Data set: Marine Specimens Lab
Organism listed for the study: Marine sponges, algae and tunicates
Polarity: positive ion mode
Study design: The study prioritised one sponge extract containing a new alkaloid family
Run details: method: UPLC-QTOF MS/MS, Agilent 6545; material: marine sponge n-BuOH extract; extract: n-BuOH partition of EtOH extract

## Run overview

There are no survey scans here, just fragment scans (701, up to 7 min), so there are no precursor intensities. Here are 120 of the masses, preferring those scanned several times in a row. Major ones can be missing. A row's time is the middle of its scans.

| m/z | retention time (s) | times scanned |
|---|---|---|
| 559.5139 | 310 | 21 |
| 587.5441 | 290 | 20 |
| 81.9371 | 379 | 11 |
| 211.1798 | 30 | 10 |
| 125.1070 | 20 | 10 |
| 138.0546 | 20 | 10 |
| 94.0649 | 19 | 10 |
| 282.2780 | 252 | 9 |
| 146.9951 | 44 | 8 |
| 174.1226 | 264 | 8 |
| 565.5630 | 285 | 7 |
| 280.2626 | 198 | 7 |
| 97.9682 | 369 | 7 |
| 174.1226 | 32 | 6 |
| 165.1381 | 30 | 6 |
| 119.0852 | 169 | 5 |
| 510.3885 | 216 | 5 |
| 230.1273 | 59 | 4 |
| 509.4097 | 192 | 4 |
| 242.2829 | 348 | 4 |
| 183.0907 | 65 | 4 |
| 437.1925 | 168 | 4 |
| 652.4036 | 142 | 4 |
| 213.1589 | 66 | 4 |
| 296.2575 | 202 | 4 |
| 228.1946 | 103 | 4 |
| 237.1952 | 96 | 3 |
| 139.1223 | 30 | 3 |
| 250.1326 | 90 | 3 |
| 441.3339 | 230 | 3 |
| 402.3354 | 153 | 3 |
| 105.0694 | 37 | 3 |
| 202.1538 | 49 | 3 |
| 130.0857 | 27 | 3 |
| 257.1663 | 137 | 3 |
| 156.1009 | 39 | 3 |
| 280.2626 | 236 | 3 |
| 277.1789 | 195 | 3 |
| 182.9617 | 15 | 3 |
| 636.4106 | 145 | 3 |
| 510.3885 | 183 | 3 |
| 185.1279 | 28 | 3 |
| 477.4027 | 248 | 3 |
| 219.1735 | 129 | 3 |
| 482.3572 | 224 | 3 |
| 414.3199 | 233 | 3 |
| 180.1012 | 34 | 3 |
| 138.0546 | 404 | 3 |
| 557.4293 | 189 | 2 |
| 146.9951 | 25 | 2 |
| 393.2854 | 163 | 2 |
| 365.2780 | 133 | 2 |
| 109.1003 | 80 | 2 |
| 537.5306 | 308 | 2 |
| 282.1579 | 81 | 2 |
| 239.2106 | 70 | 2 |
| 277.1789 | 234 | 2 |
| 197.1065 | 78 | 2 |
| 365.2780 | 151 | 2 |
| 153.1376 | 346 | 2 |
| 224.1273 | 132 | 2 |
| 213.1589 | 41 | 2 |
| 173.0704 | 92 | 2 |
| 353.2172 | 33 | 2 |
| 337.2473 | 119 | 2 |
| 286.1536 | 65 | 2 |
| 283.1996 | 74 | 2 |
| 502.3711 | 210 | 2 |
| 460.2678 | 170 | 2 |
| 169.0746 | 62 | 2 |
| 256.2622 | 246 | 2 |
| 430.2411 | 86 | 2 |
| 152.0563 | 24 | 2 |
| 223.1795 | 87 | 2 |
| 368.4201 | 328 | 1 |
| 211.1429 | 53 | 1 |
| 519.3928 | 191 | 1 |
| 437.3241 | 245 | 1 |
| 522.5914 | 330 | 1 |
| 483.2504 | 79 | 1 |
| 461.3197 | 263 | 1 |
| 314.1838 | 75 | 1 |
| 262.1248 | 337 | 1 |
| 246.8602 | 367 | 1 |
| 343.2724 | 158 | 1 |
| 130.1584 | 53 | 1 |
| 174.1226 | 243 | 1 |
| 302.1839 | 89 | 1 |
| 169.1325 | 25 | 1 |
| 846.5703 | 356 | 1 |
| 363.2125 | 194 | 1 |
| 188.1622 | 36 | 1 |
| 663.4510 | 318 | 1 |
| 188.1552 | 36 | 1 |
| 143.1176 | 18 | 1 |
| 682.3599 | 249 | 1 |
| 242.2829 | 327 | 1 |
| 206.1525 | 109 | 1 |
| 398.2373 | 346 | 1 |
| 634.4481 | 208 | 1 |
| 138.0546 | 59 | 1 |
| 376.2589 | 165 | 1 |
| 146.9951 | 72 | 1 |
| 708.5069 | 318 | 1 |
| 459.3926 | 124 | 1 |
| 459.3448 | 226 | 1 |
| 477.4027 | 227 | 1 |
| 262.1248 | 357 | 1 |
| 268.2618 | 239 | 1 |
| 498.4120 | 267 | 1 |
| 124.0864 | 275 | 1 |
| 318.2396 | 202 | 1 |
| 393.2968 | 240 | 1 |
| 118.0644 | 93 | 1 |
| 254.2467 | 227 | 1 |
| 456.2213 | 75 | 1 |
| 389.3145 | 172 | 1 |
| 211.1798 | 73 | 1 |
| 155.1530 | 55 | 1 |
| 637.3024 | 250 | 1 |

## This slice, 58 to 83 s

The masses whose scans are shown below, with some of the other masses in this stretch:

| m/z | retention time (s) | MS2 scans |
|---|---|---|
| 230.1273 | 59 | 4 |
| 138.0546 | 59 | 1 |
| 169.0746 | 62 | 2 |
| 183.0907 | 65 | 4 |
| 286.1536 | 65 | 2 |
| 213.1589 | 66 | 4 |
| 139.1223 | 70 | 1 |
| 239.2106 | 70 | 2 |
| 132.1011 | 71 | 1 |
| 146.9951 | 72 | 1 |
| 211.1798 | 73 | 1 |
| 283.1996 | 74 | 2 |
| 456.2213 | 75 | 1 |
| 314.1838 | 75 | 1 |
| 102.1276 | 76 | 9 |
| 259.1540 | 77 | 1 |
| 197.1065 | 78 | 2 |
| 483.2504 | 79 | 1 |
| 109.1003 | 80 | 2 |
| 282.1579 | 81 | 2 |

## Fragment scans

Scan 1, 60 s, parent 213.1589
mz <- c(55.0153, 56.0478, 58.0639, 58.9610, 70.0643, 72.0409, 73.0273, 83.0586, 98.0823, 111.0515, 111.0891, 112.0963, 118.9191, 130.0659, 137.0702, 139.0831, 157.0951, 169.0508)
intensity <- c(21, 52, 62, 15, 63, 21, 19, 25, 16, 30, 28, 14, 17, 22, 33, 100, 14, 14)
Fragments: 73.0273 C3H5O2+, 70.0643 C4H8N+, 58.0639 C3H8N+. Best ion formula, uncertain: C11H21N2O2+. Much of the strong signal is not assigned to this ion.

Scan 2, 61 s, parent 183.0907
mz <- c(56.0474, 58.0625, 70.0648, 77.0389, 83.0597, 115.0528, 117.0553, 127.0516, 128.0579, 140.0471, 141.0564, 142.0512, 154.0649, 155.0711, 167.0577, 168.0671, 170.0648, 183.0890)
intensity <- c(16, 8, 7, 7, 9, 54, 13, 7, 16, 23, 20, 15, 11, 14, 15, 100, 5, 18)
Ion C12H11N2+, likely [M+H]+ of C12H10N2; structure open. This scan alone may not settle the call. Estimated probability 0.82.
Structure candidates for C12H10N2 [M+H]+, most likely first: Harman, Cc1nccc2c1[nH]c1ccccc12 (0.27); 2-methyl-9H-pyrido[3,4-b]indol-2-ium, Cn1ccc2c3ccccc3nc-2c1 (0.05); Marinoquinoline A, Cc1nc2ccccc2c2cc[nH]c12 (0.03); other (0.65)

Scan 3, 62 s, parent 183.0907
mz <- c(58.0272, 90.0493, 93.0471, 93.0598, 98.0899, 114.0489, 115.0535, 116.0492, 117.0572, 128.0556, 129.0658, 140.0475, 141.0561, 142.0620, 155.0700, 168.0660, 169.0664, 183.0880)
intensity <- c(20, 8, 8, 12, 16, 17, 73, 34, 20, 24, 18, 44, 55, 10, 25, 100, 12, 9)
Composition C12H11N2+; not identified further. This scan alone may not settle the call. Much of the strong signal is not assigned to this ion.

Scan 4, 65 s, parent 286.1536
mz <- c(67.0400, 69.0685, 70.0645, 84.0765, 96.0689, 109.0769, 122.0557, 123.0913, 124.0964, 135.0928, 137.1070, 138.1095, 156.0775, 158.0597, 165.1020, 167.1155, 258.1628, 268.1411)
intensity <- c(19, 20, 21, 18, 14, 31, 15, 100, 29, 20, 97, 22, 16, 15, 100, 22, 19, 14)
Fragment formulas: 165.1020 C9H13N2O+, 137.1070 C8H13N2+, 123.0913 C7H11N2+, 109.0769 C6H9N2+. Level 4: C16H19N3O2 | [M+H]+.

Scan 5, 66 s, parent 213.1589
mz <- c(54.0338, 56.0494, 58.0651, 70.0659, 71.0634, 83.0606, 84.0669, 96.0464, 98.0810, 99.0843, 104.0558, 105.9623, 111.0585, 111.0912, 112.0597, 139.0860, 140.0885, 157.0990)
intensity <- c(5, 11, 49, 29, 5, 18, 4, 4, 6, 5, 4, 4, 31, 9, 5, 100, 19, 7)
Ion C11H21N2O2+, likely [M+H]+ of C11H20N2O2; structure open. Estimated probability 0.84.

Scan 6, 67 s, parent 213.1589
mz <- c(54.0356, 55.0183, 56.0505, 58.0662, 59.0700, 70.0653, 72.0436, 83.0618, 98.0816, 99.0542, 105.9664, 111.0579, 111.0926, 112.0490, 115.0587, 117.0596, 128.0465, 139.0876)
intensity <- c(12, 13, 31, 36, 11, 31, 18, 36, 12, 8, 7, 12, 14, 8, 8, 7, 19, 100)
Fragment formulas: 139.0876 C7H11N2O+, 58.0662 C3H8N+. Ion C11H21N2O2+, likely [M+H]+ of C11H20N2O2; structure open. Estimated probability 0.83.

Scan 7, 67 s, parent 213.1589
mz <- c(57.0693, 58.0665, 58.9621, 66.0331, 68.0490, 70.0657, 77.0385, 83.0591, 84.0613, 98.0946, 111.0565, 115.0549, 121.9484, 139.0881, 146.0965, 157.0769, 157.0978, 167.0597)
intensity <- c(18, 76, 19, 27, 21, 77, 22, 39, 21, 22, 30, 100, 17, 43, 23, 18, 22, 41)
Losses from the precursor: C4H8 to 157.0978. Best ion formula, uncertain: C11H21N2O2+. Estimated probability 0.57.

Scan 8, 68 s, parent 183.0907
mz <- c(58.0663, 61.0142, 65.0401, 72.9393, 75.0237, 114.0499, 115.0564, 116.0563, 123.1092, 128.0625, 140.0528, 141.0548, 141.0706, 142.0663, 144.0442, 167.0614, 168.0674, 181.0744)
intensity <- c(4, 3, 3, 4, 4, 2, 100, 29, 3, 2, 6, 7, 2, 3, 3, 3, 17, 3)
Composition C12H11N2+; not identified further. This scan alone may not settle the call. Much of the strong signal is not assigned to this ion.

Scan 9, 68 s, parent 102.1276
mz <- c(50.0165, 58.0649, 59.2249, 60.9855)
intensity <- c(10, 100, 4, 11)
Ion C6H16N+, likely [M+H]+ of C6H15N; structure open. Estimated probability 0.96. Class: Organonitrogen compounds.
Structure candidates for C6H15N [M+H]+, most likely first: Triethylamine, CCN(CC)CC (0.37); 1,3-Dimethylbutylamine, CC(C)CC(C)N (0.09); Dipropylamine, CCCNCCC (0.09); other (0.45)

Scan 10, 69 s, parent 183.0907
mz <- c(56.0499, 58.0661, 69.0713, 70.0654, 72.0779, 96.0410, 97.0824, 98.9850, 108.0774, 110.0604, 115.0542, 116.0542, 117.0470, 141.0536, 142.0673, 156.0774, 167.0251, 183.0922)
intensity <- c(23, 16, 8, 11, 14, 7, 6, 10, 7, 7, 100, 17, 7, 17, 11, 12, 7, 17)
Fragments: 115.0542 C9H7+, 56.0499 C3H6N+. Ion C12H11N2+, likely [M+H]+ of C12H10N2; structure open. Estimated probability 0.98.
Structure candidates for C12H10N2 [M+H]+, most likely first: Harman, Cc1nccc2c1[nH]c1ccccc12 (0.28); Cc1[nH]ccc2c3ccccc3nc1-2 (in silico) (0.08); Marinoquinoline A, Cc1nc2ccccc2c2cc[nH]c12 (0.06); other (0.58)

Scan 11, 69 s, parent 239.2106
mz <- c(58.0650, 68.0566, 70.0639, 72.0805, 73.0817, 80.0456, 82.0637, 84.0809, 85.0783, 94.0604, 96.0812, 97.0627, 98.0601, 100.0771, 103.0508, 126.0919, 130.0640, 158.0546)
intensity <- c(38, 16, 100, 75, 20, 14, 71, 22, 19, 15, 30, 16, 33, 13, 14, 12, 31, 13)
Small ions: 96.0812 C6H10N+, 84.0809 C5H10N+, 72.0805 C4H10N+, 70.0639 C4H8N+, 58.0650 C3H8N+. Often a marker: 84.0809 (lysine or pipecolate immonium), 70.0639 (proline immonium); isomers are possible. Ranked ion formulas (unconfirmed): C14H27N2O+, score 0.50.

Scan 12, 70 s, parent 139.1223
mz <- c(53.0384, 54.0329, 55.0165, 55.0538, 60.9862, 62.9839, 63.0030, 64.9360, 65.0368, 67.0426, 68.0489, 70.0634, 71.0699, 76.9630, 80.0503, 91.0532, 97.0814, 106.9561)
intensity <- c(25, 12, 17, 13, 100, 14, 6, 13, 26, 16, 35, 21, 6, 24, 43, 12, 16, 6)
Losses from the precursor: C3H9N to 80.0503. Ion C8H15N2+, likely [M+H]+ of C8H14N2; structure open. Much of the strong signal is not assigned to this ion.

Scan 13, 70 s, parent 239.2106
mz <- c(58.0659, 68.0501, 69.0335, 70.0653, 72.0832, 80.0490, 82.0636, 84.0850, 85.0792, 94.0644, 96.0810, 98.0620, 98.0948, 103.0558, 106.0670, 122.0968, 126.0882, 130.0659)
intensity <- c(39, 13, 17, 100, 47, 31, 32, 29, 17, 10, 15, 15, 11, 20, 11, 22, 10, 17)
Small ions: 122.0968 C8H12N+, 96.0810 C6H10N+, 70.0653 C4H8N+, 68.0501 C4H6N+, 58.0659 C3H8N+. Often a marker: 70.0653 (proline immonium); isomers are possible.

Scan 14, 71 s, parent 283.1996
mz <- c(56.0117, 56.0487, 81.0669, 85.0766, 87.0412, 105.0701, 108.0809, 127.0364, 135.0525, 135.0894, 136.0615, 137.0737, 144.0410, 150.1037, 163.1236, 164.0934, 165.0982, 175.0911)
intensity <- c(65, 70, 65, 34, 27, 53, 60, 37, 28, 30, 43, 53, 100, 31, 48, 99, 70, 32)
Small ions: 108.0809 C7H10N+, 105.0701 C8H9+, 85.0766 C4H9N2+, 56.0487 C3H6N+, 56.0117 C2H2NO+.

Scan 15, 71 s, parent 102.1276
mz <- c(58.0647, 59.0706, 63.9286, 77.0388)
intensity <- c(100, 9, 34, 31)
Ion C6H16N+, likely [M+H]+ of C6H15N; structure open. Estimated probability 0.96. Class: Organonitrogen compounds.
Structure candidates for C6H15N [M+H]+, most likely first: Triethylamine, CCN(CC)CC (0.34); hexylamine, CCCCCCN (0.11); 1,3-Dimethylbutylamine, CC(C)CC(C)N (0.10); N,N-dimethylbutylamine, CCCCN(C)C (0.08); other (0.37)

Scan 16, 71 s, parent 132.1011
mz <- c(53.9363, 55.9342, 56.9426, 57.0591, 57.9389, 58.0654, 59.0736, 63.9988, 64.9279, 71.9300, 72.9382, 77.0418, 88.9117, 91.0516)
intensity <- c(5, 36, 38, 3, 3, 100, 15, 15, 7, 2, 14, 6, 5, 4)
Ion C6H14NO2+, likely [M+H]+ of C6H13NO2; structure open. Estimated probability 0.73. Class: Carboxylic acids and derivatives.

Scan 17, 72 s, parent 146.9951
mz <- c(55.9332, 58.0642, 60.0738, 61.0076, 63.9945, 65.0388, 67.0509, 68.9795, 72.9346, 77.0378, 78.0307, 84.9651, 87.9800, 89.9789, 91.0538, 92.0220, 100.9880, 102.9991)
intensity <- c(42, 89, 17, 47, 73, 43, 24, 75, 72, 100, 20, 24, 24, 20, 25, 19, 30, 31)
Reads as inorganic or metal-containing ion. This scan alone may not settle the call. Estimated probability 0.73.

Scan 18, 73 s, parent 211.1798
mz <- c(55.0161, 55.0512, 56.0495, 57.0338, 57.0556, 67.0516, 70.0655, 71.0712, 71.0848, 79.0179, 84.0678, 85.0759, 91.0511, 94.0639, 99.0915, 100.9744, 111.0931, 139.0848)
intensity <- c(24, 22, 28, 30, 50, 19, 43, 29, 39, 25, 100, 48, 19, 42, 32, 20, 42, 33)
Small ions: 99.0915 C5H11N2+, 85.0759 C4H9N2+, 71.0848 C5H11+, 70.0655 C4H8N+, 57.0338 C3H5O+. Often a marker: 70.0655 (proline immonium); isomers are possible.

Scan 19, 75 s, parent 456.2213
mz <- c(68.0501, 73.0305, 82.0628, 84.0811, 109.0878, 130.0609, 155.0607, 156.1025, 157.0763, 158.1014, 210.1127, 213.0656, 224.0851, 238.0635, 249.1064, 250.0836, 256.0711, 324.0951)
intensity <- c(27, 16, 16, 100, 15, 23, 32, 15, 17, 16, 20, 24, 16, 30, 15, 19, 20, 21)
Small ions: 84.0811 C5H10N+, 68.0501 C4H6N+. Often a marker: 84.0811 (lysine or pipecolate immonium); isomers are possible.

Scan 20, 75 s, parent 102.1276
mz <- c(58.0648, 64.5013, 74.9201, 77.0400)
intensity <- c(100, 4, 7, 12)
Ion C6H16N+, likely [M+H]+ of C6H15N; structure open. Estimated probability 0.95.
Structure candidates for C6H15N [M+H]+, most likely first: Triethylamine, CCN(CC)CC (0.36); 1,3-Dimethylbutylamine, CC(C)CC(C)N (0.14); Dipropylamine, CCCNCCC (0.08); other (0.42)

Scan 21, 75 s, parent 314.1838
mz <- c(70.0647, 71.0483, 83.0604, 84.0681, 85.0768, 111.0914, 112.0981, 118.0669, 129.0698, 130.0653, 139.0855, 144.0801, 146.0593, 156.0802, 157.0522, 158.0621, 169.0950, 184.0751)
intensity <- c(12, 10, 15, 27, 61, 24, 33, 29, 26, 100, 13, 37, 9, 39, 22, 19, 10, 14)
Small ions: 130.0653 C9H8N+, 129.0698 C10H9+, 111.0914 C6H11N2+, 85.0768 C4H9N2+, 83.0604 C4H7N2+. Often a marker: 130.0653 (indole methylene); isomers are possible. Ranked ion formulas (unconfirmed): C18H24N3O2+, score 0.13.

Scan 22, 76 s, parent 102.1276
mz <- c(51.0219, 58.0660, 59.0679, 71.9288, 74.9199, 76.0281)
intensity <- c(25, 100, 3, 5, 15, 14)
[M+H]+ of C6H15N, probably Triethylamine, CCN(CC)CC. Estimated probability 0.75. Class: Organonitrogen compounds.
Structure candidates for C6H15N [M+H]+, most likely first: Triethylamine, CCN(CC)CC (0.75); other (0.25)

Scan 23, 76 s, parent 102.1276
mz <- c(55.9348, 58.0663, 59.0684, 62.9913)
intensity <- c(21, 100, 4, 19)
Ion C6H16N+, likely [M+H]+ of C6H15N; structure open. Estimated probability 0.97.
Structure candidates for C6H15N [M+H]+, most likely first: Triethylamine, CCN(CC)CC (0.34); Dipropylamine, CCCNCCC (0.06); N,N-dimethylbutylamine, CCCCN(C)C (0.04); other (0.56)

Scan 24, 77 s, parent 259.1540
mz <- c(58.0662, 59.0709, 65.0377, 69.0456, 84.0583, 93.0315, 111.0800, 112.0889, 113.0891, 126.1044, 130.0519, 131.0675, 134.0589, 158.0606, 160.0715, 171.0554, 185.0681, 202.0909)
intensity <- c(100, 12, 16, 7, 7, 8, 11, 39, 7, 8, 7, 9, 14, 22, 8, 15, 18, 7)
Ranked ion formulas (unconfirmed): C14H19N4O+, score 0.66. The first would be C14H18N4O as [M+H]+. Under C14H19N4O+: fragments: 171.0554 C10H7N2O+, 158.0606 C10H8NO+, 65.0377 C5H5+, 58.0662 C3H8N+.

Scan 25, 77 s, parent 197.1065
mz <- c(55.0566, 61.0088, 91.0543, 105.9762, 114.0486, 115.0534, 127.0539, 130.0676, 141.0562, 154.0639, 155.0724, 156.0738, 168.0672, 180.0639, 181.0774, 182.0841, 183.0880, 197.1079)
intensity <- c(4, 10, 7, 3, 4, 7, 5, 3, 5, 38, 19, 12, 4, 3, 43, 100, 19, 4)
Ion C13H13N2+, likely [M+H]+ of C13H12N2; structure open. Estimated probability 0.93.

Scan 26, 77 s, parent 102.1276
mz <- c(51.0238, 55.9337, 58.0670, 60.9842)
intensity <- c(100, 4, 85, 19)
Composition C6H16N+; not identified further. Much of the strong signal is not assigned to this ion.

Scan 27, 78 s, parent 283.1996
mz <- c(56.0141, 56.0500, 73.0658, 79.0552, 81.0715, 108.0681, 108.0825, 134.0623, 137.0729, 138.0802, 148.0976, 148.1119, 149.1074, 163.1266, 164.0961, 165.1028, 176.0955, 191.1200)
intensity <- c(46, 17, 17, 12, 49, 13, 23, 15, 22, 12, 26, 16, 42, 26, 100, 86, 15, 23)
Small ions: 148.1119 C10H14N+, 79.0552 C6H7+, 73.0658 C4H9O+, 56.0500 C3H6N+, 56.0141 C2H2NO+.

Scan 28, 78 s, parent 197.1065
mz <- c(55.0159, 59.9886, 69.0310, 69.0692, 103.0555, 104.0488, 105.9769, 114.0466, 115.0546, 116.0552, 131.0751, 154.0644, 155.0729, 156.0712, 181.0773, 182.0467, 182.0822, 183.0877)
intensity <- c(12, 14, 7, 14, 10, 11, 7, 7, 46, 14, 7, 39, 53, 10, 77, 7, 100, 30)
Ion C13H13N2+, likely [M+H]+ of C13H12N2; structure open. Estimated probability 0.90.

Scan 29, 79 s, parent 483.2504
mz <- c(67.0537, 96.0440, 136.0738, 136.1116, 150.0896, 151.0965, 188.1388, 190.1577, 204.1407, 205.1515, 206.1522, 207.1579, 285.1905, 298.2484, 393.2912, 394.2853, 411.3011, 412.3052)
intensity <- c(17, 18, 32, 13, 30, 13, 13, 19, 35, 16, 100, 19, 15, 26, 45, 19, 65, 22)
No annotation.

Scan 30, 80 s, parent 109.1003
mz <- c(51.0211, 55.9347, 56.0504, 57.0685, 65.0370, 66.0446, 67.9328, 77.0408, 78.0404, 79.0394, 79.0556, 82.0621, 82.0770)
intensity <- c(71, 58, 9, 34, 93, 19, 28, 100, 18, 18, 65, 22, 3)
Small ions: 57.0685 C4H9+.

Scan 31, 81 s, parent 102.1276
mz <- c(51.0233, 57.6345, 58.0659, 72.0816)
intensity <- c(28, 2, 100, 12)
Ion C6H16N+, likely [M+H]+ of C6H15N; structure open. Estimated probability 0.98. Class: Organonitrogen compounds.
Structure candidates for C6H15N [M+H]+, most likely first: Triethylamine, CCN(CC)CC (0.37); 1,3-Dimethylbutylamine, CC(C)CC(C)N (0.11); hexylamine, CCCCCCN (0.08); Dipropylamine, CCCNCCC (0.08); N,N-dimethylbutylamine, CCCCN(C)C (0.07); other (0.29)

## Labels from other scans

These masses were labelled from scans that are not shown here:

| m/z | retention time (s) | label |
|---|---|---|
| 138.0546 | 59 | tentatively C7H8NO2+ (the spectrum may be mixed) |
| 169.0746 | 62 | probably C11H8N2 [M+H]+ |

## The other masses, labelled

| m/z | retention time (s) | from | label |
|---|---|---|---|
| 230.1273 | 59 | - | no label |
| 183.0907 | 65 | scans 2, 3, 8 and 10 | probably C12H10N2 [M+H]+ |
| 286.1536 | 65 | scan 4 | probably C16H19N3O2 [M+H]+ |
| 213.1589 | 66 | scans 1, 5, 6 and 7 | probably C11H20N2O2 [M+H]+ |
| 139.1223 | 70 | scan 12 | probably C8H14N2 [M+H]+ (the spectrum may be mixed) |
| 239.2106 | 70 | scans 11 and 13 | no label |
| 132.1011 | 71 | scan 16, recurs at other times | probably C6H13NO2 [M+H]+ (perhaps background, or a peak's tail) |
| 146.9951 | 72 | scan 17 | probably an inorganic or metal-containing ion |
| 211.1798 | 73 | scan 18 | no label |
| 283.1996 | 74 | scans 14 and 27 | no label |
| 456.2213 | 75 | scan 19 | no label |
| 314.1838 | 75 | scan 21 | no label |
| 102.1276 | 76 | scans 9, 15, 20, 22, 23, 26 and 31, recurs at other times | likely Triethylamine, C6H15N [M+H]+, usually a lab contaminant (perhaps background, or a peak's tail) |
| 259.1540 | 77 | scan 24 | no label |
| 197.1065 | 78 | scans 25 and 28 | probably C13H12N2 [M+H]+ |
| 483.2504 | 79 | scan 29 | no label |
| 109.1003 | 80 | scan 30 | no label |
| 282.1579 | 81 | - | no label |